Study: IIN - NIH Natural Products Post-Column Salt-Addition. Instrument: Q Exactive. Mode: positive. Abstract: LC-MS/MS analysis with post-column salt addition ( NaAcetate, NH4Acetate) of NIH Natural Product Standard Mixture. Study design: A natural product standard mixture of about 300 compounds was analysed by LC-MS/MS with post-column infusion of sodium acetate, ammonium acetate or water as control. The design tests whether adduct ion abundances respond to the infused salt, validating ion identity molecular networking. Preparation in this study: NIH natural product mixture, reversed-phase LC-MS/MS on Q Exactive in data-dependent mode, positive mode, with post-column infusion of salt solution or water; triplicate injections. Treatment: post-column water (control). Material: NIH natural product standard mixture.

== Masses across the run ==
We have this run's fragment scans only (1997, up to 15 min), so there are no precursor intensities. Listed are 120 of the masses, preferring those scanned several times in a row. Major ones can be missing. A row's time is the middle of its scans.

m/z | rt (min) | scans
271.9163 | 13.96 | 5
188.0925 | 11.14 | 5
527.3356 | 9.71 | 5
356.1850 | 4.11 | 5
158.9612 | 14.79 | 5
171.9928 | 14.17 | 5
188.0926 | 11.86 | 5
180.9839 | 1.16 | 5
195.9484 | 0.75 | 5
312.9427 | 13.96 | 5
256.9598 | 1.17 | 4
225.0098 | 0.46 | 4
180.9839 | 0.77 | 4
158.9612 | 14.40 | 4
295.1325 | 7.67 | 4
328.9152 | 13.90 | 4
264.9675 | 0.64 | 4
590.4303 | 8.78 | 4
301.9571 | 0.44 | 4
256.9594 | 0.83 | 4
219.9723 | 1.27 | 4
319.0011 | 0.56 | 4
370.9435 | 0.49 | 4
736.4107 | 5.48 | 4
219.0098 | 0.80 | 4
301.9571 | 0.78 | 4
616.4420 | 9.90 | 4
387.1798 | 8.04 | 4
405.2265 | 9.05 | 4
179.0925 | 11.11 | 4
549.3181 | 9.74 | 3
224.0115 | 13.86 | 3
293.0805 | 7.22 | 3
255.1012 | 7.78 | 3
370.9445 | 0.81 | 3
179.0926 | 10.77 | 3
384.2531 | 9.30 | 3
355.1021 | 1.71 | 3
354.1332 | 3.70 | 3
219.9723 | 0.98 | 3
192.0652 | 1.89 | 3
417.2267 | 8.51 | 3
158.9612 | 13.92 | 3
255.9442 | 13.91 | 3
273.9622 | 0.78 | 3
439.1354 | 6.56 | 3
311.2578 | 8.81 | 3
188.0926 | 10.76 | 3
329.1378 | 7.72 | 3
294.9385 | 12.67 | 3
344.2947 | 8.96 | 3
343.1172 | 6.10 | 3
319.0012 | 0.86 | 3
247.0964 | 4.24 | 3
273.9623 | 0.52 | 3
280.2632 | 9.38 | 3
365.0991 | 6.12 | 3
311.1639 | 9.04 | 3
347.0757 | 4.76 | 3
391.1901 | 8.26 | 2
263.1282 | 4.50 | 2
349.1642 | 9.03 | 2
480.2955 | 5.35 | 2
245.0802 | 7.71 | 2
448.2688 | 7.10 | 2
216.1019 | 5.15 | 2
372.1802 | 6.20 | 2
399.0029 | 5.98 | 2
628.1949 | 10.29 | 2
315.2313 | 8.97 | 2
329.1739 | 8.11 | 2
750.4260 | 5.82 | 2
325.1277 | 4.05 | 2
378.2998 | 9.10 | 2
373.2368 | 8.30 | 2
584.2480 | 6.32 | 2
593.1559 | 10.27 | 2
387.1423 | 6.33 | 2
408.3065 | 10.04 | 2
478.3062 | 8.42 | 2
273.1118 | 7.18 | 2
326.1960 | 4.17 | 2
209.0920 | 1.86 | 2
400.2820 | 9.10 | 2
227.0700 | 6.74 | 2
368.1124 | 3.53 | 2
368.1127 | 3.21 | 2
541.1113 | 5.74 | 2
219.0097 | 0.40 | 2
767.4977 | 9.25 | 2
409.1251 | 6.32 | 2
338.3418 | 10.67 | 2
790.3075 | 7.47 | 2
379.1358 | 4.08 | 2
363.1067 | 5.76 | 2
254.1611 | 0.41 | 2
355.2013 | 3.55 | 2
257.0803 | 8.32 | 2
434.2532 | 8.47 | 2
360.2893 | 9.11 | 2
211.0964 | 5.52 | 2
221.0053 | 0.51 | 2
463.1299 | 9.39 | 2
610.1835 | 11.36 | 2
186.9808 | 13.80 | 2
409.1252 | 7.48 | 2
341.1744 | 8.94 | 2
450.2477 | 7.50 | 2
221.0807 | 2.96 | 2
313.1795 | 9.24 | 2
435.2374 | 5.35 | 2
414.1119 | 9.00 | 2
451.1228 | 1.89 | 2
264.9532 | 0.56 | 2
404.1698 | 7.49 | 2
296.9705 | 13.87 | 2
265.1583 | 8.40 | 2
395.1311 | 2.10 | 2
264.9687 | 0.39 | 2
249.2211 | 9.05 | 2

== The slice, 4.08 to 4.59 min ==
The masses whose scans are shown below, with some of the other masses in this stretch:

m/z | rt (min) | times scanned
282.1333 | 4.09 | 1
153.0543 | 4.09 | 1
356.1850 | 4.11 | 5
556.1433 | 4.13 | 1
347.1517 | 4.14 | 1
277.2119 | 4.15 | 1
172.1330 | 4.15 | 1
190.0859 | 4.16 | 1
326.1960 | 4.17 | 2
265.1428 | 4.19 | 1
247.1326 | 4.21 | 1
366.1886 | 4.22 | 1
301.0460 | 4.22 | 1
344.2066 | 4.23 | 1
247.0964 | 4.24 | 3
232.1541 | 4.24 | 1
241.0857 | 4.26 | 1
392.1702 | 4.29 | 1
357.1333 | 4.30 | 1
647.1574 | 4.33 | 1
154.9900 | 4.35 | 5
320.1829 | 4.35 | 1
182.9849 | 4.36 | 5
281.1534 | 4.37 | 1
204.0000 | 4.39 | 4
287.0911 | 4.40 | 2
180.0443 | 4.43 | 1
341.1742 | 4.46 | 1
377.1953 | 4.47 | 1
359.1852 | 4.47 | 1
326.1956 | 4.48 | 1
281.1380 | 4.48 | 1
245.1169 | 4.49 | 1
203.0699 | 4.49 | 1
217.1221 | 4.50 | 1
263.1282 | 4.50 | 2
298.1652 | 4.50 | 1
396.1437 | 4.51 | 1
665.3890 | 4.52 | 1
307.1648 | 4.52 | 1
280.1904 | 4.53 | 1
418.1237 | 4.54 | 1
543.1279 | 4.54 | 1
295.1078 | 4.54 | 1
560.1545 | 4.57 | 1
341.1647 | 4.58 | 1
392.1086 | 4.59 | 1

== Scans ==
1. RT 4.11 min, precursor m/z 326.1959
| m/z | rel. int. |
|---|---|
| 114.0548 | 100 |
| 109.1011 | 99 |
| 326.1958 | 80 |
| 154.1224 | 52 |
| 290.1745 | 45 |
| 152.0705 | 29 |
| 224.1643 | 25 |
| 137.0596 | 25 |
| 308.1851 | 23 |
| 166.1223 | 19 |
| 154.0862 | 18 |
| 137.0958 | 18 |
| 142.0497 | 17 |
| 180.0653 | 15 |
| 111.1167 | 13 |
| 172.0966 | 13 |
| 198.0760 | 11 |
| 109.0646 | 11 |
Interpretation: Composition C17H28NO5+; not identified further. Estimated probability 1.00.
Fragment ions: 109.0646: C7H9O+; 109.1011: C8H13+; 111.1167: C8H15+; 114.0548: C5H8NO2+; 137.0596: C8H9O2+; 137.0958: C9H13O+; 142.0497: C6H8NO3+; 152.0705: C8H10NO2+; 154.0862: C8H12NO2+; 154.1224: C9H16NO+; 166.1223: C10H16NO+; 172.0966: C8H14NO3+; 180.0653: C9H10NO3+; 198.0760: C9H12NO4+; 224.1643: C13H22NO2+; 290.1745: C17H24NO3+ (2 H2O lost); 308.1851: C17H26NO4+ (H2O lost); 326.1958: precursor

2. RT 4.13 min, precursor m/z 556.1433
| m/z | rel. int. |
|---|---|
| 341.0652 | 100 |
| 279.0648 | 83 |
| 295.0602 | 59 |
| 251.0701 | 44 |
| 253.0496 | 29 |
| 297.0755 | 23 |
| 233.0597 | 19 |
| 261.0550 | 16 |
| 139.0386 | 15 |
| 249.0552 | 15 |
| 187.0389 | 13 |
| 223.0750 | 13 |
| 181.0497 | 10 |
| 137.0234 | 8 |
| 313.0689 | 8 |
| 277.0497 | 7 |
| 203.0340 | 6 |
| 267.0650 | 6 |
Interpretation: Putatively Lithospermic acid (C27H22O12, [M+NH4]+): O=C(C=Cc1ccc(O)c2c1C(C(=O)O)C(c1ccc(O)c(O)c1)O2)OC(Cc1ccc(O)c(O)c1)C(=O)O Could also be O=C(O)C=Cc1ccc(O)c2c1C(C(=O)OC(Cc1ccc(O)c(O)c1)C(=O)O)C(c1ccc(O)c(O)c1)O2.
Fragment ions: 137.0234: C7H5O3+; 139.0386: C7H7O3+; 181.0497: C9H9O4+; 187.0389: C11H7O3+; 203.0340: C11H7O4+; 223.0750: C15H11O2+; 233.0597: C16H9O2+; 249.0552: C16H9O3+; 251.0701: C16H11O3+; 253.0496: C15H9O4+; 261.0550: C17H9O3+; 277.0497: C17H9O4+; 279.0648: C17H11O4+; 295.0602: C17H11O5+; 297.0755: C17H13O5+; 341.0652: C18H13O7+

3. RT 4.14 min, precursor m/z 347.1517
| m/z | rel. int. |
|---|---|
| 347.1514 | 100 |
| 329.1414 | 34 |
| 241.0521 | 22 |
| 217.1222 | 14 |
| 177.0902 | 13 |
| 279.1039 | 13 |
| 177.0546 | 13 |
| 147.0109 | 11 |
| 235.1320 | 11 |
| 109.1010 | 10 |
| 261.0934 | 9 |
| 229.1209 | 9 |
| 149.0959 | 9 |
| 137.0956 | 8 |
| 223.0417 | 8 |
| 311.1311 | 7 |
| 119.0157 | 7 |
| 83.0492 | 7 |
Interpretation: Level 4: C16H27O6S+.
Fragment ions: 83.0492: C5H7O+; 109.1010: C8H13+; 119.0157: C4H7O2S+; 137.0956: C9H13O+; 147.0109: C5H7O3S+; 149.0959: C10H13O+; 177.0546: C10H9O3+; 177.0902: C11H13O2+; 217.1222: C14H17O2+; 235.1320: C14H19O3+; 261.0934: C15H17O2S+; 279.1039: C15H19O3S+; 311.1311: C16H23O4S+ (2 H2O lost); 329.1414: C16H25O5S+ (H2O lost); 347.1514: precursor

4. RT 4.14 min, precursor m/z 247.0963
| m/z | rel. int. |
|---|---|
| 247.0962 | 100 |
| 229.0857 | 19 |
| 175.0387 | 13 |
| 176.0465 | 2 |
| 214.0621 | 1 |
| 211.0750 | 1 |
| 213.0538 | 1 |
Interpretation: [M+H]+, C14H14O4, CC(C)(O)C1Cc2cc3ccc(=O)oc3cc2O1, Marmesin [level 2].
Fragment ions: 175.0387: C10H7O3+ (C4H8O lost); 211.0750: C14H11O2+ (2 H2O lost); 229.0857: C14H13O3+ (H2O lost); 247.0962: precursor

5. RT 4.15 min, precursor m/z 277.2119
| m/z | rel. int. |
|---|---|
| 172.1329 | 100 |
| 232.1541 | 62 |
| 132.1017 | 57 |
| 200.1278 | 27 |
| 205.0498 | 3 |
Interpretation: Ion formula probably C13H29N2O4+. Estimated probability 0.88.
Fragment ions: 132.1017: C6H14NO2+; 172.1329: C9H18NO2+; 200.1278: C10H18NO3+; 232.1541: C11H22NO4+ (C2H7N lost)

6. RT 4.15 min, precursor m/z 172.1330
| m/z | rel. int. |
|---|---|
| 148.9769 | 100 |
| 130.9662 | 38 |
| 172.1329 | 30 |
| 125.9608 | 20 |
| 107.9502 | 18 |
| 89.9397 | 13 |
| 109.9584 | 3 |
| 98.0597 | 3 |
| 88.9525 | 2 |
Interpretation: Composition C9H18NO2+; not identified further. Some main peaks are unassigned, so the spectrum may be mixed.

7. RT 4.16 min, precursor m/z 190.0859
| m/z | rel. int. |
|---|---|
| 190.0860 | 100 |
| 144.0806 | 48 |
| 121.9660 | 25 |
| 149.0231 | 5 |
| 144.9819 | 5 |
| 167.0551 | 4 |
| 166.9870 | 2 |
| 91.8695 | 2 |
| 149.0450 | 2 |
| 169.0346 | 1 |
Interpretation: Ion formula probably C11H12NO2+. Estimated probability 0.70.
Fragment ions: 144.0806: C10H10N+ (CH2O2 lost); 190.0860: precursor

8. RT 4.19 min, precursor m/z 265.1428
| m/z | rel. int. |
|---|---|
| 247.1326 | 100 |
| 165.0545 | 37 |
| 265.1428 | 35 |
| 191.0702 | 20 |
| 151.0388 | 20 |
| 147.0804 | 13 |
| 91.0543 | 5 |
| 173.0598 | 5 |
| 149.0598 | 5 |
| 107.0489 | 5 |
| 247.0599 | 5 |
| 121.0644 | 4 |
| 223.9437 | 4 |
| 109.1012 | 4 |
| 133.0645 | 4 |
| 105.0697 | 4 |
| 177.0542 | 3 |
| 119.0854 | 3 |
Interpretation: Composition C15H21O4+; not identified further. Estimated probability 1.00.
Fragment ions: 91.0543: C7H7+; 107.0489: C7H7O+; 121.0644: C8H9O+; 147.0804: C10H11O+; 149.0598: C9H9O2+; 151.0388: C8H7O3+; 165.0545: C9H9O3+; 191.0702: C11H11O3+ (C4H10O lost); 247.1326: C15H19O3+ (H2O lost); 265.1428: precursor

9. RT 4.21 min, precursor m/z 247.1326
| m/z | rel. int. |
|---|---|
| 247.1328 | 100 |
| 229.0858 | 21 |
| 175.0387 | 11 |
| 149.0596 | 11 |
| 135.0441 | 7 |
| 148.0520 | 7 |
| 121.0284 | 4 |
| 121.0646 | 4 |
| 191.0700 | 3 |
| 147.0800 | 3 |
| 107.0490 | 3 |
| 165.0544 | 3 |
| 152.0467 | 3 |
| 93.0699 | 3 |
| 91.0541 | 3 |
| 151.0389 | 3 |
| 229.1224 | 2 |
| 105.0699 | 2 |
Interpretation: Ion formula probably C15H19O3+. Estimated probability 0.72.
Fragment ions: 91.0541: C7H7+; 93.0699: C7H9+; 105.0699: C8H9+; 107.0490: C7H7O+; 121.0284: C7H5O2+; 121.0646: C8H9O+; 135.0441: C8H7O2+; 147.0800: C10H11O+; 148.0520: C9H8O2+•; 149.0596: C9H9O2+ (C6H10O lost); 151.0389: C8H7O3+ (C7H12 lost); 152.0467: C8H8O3+•; 165.0544: C9H9O3+ (C6H10 lost); 175.0387: C10H7O3+ (C5H12 lost); 191.0700: C11H11O3+ (C4H8 lost); 229.1224: C15H17O2+ (H2O lost); 247.1328: precursor

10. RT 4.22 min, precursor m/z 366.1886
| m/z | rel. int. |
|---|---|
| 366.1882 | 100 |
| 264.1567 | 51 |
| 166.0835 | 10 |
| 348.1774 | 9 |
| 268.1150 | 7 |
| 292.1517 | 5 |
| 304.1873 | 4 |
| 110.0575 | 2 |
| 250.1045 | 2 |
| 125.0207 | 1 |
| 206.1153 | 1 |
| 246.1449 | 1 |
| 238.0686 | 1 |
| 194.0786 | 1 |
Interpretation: [M+Na]+ of 3-hydroxy-6-[[(E)-3-hydroxy-2,4-dimethylhept-4-enoyl]amino]-2,4-dimethyl-5-oxohexanoic acid (C17H29NO6); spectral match. CCC=C(C)C(O)C(C)C(=O)NCC(=O)C(C)C(O)C(C)C(=O)O.
Fragment ions: 110.0575: C4H9NNaO+; 125.0207: C4H6NaO3+; 166.0835: C7H13NNaO2+; 194.0786: C8H13NNaO3+; 206.1153: C10H17NNaO2+; 238.0686: C9H13NNaO5+; 250.1045: C11H17NNaO4+; 264.1567: C13H23NNaO3+; 268.1150: C11H19NNaO5+ (C6H10O lost); 292.1517: C14H23NNaO4+ (C3H6O2 lost); 348.1774: C17H27NNaO5+ (H2O lost); 366.1882: precursor

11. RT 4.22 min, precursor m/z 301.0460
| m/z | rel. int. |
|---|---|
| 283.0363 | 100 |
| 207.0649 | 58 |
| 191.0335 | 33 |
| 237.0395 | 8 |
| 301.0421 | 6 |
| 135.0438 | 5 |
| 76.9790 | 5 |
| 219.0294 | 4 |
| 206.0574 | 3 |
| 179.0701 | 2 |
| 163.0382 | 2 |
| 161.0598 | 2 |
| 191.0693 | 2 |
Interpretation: Likely metal adduct ion. Estimated probability 0.68.

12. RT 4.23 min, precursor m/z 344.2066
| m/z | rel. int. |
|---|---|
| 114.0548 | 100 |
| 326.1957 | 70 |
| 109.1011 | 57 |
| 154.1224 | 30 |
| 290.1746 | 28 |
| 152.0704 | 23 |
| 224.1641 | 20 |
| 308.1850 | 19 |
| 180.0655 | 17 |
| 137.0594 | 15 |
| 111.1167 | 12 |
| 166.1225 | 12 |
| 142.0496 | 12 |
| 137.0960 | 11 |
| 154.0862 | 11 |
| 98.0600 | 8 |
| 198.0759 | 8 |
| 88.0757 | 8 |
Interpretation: Elutes with scan 10, and together they fit one molecule, C17H29NO6, as [M+Na]+ there and [M+H]+ here. [M+H]+ of C17H29NO6. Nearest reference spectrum 3-hydroxy-6-[[(E)-3-hydroxy-2,4-dimethylhept-4-enoyl]amino]-2,4-dimethyl-5-oxohexanoic acid, CCC=C(C)C(O)C(C)C(=O)NCC(=O)C(C)C(O)C(C)C(=O)O; the fit is partial, so an isomer is as likely.
Fragment ions: 88.0757: C4H10NO+; 98.0600: C5H8NO+; 109.1011: C8H13+; 111.1167: C8H15+; 114.0548: C5H8NO2+; 137.0594: C8H9O2+; 137.0960: C9H13O+; 142.0496: C6H8NO3+; 152.0704: C8H10NO2+; 154.0862: C8H12NO2+; 154.1224: C9H16NO+; 166.1225: C10H16NO+; 180.0655: C9H10NO3+; 198.0759: C9H12NO4+; 224.1641: C13H22NO2+; 290.1746: C17H24NO3+ (3 H2O lost); 308.1850: C17H26NO4+ (2 H2O lost); 326.1957: C17H28NO5+ (H2O lost)

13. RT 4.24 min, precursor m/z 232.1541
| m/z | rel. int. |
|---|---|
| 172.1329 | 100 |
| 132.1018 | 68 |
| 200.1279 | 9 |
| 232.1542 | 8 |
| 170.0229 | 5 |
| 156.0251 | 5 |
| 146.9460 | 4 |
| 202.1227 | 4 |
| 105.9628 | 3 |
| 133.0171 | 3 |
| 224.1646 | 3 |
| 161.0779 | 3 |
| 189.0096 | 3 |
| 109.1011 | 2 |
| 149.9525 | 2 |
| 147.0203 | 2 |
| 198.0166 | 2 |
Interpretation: Composition C11H22NO4+; not identified further. Estimated probability 1.00.
Fragment ions: 132.1018: C6H14NO2+; 172.1329: C9H18NO2+ (C2H4O2 lost); 200.1279: C10H18NO3+ (CH4O lost); 232.1542: precursor

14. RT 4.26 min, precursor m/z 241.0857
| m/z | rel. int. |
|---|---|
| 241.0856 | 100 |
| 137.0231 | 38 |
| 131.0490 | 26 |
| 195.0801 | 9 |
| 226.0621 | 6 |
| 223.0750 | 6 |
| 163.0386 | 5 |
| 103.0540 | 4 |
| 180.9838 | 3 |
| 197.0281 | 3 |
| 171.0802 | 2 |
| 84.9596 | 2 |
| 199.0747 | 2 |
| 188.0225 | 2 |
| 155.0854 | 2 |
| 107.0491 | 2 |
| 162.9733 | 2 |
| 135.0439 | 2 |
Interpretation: [M+H]+ of C15H12O3; probably 7-Hydroxyflavanone, O=C1CC(c2ccccc2)Oc2cc(O)ccc21 or a near isomer. Estimated probability 0.70.
Chance of each structure for C15H12O3 [M+H]+: 7-Hydroxyflavanone, O=C1CC(c2ccccc2)Oc2cc(O)ccc21, p=28%; 6-Hydroxyflavanone, O=C1CC(c2ccccc2)Oc2ccc(O)cc21, p=12%; 2',4'-Dihydroxychalcone, O=C(C=Cc1ccccc1)c1ccc(O)cc1O, p=8%; none of these, p=52%
Fragment ions: 103.0540: C8H7+; 107.0491: C7H7O+; 131.0490: C9H7O+; 135.0439: C8H7O2+; 137.0231: C7H5O3+; 155.0854: C12H11+ (C3H2O3 lost); 163.0386: C9H7O3+ (C6H6 lost); 171.0802: C12H11O+ (C3H2O2 lost); 195.0801: C14H11O+ (CH2O2 lost); 199.0747: C13H11O2+ (C2H2O lost); 223.0750: C15H11O2+ (H2O lost); 226.0621: C14H10O3+•; 241.0856: precursor

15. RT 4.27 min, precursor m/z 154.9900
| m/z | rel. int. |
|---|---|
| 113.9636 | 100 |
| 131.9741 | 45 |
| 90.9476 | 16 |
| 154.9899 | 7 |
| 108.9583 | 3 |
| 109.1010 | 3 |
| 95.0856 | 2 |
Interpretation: Reads as iron adduct ion (FeC4H7N2O+). Estimated probability 0.92.

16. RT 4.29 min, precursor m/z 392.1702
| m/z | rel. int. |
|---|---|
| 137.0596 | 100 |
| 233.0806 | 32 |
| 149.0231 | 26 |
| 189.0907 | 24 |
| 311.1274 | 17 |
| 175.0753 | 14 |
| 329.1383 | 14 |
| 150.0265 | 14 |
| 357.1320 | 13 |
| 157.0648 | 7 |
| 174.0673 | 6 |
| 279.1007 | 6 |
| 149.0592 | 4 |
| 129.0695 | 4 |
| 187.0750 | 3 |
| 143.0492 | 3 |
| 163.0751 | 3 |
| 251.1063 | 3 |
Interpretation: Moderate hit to Nortrachelogenin, c1(OC)cc(CC2(O)C(=O)OCC2Cc2ccc(O)c(OC)c2)ccc1O; C20H22O7 as [M+NH4]+. The formula is firmer than the structure.
Fragment ions: 129.0695: C10H9+; 137.0596: C8H9O2+; 143.0492: C10H7O+; 149.0592: C9H9O2+; 157.0648: C11H9O+; 163.0751: C10H11O2+; 175.0753: C11H11O2+; 187.0750: C12H11O2+; 189.0907: C12H13O2+; 233.0806: C13H13O4+; 251.1063: C17H15O2+; 279.1007: C18H15O3+; 311.1274: C19H19O4+; 329.1383: C19H21O5+ (CH5NO2 lost); 357.1320: C20H21O6+ (H2O + NH3 lost)

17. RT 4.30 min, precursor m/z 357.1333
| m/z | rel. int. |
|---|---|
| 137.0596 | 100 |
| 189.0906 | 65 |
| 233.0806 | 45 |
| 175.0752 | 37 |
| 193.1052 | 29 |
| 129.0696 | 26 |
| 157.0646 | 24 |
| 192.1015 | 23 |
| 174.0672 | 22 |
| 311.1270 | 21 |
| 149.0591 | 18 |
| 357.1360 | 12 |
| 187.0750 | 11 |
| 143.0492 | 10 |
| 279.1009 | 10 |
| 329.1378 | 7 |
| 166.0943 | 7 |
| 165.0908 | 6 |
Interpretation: Appears at about the same time as scan 16, and together they fit one molecule, C20H22O7, as [M+NH4]+ there and [M+H-H2O]+ here. The ion is then C20H21O6+.
Fragment ions: 129.0696: C10H9+; 137.0596: C8H9O2+; 143.0492: C10H7O+; 149.0591: C9H9O2+; 157.0646: C11H9O+; 165.0908: C10H13O2+; 174.0672: C11H10O2+•; 175.0752: C11H11O2+; 187.0750: C12H11O2+; 189.0906: C12H13O2+; 233.0806: C13H13O4+; 279.1009: C18H15O3+ (C2H6O3 lost); 311.1270: C19H19O4+ (CH2O2 lost); 329.1378: C19H21O5+ (CO lost); 357.1360: precursor

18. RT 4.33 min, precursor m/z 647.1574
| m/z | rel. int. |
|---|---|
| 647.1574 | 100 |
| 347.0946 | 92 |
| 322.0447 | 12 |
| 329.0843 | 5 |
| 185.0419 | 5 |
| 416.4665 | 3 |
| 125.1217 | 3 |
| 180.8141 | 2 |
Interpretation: [M+Na]+ of C28H32O16: COc1cc(O)c2c(=O)c(OC3OC(CO)C(O)C(O)C3OC3OC(CO)C(O)C(O)C3O)c(-c3ccc(O)cc3)oc2c1, or an isomer much like it. Estimated probability 0.97.
Chance of each structure for C28H32O16 [M+Na]+: COc1cc(O)c2c(=O)c(OC3OC(CO)C(O)C(O)C3OC3OC(CO)C(O)C(O)C3O)c(-c3ccc(O)cc3)oc2c1, p=11%; none of these, p=89%
Fragment ions: 185.0419: C6H10NaO5+; 322.0447: C16H11NaO6+•; 329.0843: C12H18NaO9+; 347.0946: C12H20NaO10+; 647.1574: precursor

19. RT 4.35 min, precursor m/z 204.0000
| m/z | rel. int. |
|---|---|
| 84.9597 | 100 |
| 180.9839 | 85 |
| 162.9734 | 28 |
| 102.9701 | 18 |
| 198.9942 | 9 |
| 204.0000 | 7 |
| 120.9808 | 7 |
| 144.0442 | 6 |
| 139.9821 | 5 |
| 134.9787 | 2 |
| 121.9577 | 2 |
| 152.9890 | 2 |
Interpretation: Likely inorganic or metal-containing ion. Estimated probability 0.80.

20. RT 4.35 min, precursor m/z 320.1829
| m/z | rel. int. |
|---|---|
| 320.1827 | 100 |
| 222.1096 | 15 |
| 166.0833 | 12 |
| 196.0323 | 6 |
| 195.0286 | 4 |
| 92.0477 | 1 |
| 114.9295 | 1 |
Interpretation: Ion C16H27NNaO4+, likely [M+Na]+ of C16H27NO4; structure open. Estimated probability 0.95.
Fragment ions: 92.0477: C4H7NNa+; 166.0833: C7H13NNaO2+; 222.1096: C10H17NNaO3+ (C6H10O lost); 320.1827: precursor

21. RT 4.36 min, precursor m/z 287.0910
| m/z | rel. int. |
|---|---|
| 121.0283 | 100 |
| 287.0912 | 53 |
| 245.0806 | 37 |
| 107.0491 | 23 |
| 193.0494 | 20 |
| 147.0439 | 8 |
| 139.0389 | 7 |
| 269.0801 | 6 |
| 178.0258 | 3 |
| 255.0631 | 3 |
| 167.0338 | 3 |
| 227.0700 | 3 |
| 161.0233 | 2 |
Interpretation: licochalcone B, C16H14O5, [M+H]+, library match (level 2). SMILES COc1c(C=CC(=O)c2ccc(O)cc2)ccc(O)c1O.
Fragment ions: 107.0491: C7H7O+; 121.0283: C7H5O2+; 139.0389: C7H7O3+; 147.0439: C9H7O2+ coumaroyl acylium; 161.0233: C9H5O3+; 167.0338: C8H7O4+; 193.0494: C10H9O4+ (C6H6O lost); 227.0700: C14H11O3+ (C2H4O2 lost); 245.0806: C14H13O4+ (C2H2O lost); 269.0801: C16H13O4+ (H2O lost); 287.0912: precursor

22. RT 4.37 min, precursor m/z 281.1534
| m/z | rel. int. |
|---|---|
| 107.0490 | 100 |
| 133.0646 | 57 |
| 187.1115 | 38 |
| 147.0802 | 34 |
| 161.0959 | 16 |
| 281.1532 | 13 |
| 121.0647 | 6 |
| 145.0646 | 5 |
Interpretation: Composition C19H21O2+; not identified further. Estimated probability 0.98.
Fragment ions: 107.0490: C7H7O+; 121.0647: C8H9O+; 133.0646: C9H9O+; 145.0646: C10H9O+; 147.0802: C10H11O+; 161.0959: C11H13O+; 187.1115: C13H15O+ (C6H6O lost); 281.1532: precursor

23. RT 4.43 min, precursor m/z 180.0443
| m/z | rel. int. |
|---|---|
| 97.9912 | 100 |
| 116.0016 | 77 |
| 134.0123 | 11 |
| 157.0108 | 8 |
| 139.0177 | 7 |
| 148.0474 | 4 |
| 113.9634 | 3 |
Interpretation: Reads as calcium adduct ion (CaC6H10N3O+). Estimated probability 0.79.

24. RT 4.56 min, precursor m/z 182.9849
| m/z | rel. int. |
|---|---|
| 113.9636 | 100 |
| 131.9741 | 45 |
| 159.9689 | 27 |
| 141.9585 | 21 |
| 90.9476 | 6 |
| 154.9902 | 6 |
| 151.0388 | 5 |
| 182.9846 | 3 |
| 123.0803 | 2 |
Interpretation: Likely inorganic or metal-containing ion. Estimated probability 0.80.

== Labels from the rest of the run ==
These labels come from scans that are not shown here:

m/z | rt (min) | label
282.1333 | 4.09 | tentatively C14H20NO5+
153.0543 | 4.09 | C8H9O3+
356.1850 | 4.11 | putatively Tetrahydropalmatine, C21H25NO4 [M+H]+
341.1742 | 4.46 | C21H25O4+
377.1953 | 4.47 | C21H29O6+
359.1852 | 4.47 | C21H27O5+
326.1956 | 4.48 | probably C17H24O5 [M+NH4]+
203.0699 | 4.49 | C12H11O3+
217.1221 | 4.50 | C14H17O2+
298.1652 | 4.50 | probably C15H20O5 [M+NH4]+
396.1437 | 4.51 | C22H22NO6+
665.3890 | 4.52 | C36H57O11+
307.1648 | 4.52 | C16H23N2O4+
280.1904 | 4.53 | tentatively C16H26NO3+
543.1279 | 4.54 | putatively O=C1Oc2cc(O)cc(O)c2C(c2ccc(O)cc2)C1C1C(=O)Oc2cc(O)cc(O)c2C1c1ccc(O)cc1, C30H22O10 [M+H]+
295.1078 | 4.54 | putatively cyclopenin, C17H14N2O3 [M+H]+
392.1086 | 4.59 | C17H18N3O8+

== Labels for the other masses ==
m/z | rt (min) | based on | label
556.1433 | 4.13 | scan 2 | putatively Lithospermic acid or an isomer, C27H22O12 [M+NH4]+
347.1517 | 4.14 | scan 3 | C16H27O6S+
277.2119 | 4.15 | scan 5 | tentatively C13H29N2O4+
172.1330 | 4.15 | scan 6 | probably C9H18NO2+ (the spectrum may be mixed)
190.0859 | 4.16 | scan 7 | tentatively C11H12NO2+
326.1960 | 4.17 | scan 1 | C17H28NO5+
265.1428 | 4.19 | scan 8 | C15H21O4+
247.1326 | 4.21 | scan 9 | tentatively C15H19O3+
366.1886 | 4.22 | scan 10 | putatively 3-hydroxy-6-[[(E)-3-hydroxy-2,4-dimethylhept-4-enoyl]amino]-2,4-dimethyl-5-oxohexanoic acid, C17H29NO6 [M+Na]+
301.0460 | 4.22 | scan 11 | probably a metal adduct ion
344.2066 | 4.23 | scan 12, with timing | probably [M+H]+ of the molecule that gives 366.1886 (C17H29NO6)
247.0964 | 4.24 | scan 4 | putatively Marmesin, C14H14O4 [M+H]+
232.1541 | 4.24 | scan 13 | C11H22NO4+
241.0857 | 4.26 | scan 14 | likely 7-Hydroxyflavanone or an isomer, C15H12O3 [M+H]+
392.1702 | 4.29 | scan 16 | tentatively Nortrachelogenin or an isomer, C20H22O7 [M+NH4]+
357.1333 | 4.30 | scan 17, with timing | probably [M+H-H2O]+ of the molecule that gives 392.1702 (tentatively Nortrachelogenin or an isomer)
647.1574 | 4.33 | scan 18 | COc1cc(O)c2c(=O)c(OC3OC(CO)C(O)C(O)C3OC3OC(CO)C(O)C(O)C3O)c(-c3ccc(O)cc3)oc2c1 or an isomer, C28H32O16 [M+Na]+
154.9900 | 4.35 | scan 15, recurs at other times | probably an iron adduct ion (perhaps background, or a peak's tail)
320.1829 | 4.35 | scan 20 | probably C16H27NO4 [M+Na]+
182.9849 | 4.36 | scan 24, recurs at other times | probably an inorganic or metal-containing ion (perhaps background, or a peak's tail)
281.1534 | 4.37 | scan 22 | C19H21O2+
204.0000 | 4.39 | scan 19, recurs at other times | probably an inorganic or metal-containing ion (perhaps background, or a peak's tail)
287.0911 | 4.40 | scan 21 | putatively licochalcone B, C16H14O5 [M+H]+
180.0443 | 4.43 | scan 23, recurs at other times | probably a calcium adduct ion (perhaps background, or a peak's tail)
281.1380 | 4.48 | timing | probably [M+H]+ of the molecule that gives 298.1652 (C15H20O5)
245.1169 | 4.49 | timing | probably [M+H-2H2O]+ of the molecule that gives 298.1652 (C15H20O5)
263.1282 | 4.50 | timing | probably [M+H-H2O]+ of the molecule that gives 298.1652 (C15H20O5)
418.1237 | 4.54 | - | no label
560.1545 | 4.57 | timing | probably [M+NH4]+ of the molecule that gives 543.1279 (C30H22O10)
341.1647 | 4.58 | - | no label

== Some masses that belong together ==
- At 4.22 min, 2 masses probably come from one molecule, putatively 3-hydroxy-6-[[(E)-3-hydroxy-2,4-dimethylhept-4-enoyl]amino]-2,4-dimethyl-5-oxohexanoic acid (C17H29NO6): 366.1886 [M+Na]+ and 344.2066 [M+H]+.
- At 4.29 min, 2 masses probably come from one molecule, tentatively Nortrachelogenin or an isomer (C20H22O7): 392.1702 [M+NH4]+ and 357.1333 [M+H-H2O]+.
- At 4.50 min, 4 masses probably come from one molecule, C15H20O5: 298.1652 [M+NH4]+, 281.1380 [M+H]+, 263.1282 [M+H-H2O]+ and 245.1169 [M+H-2H2O]+.
- At 4.54 min, 2 masses probably come from one molecule, putatively O=C1Oc2cc(O)cc(O)c2C(c2ccc(O)cc2)C1C1C(=O)Oc2cc(O)cc(O)c2C1c1ccc(O)cc1 (C30H22O10): 543.1279 [M+H]+ and 560.1545 [M+NH4]+.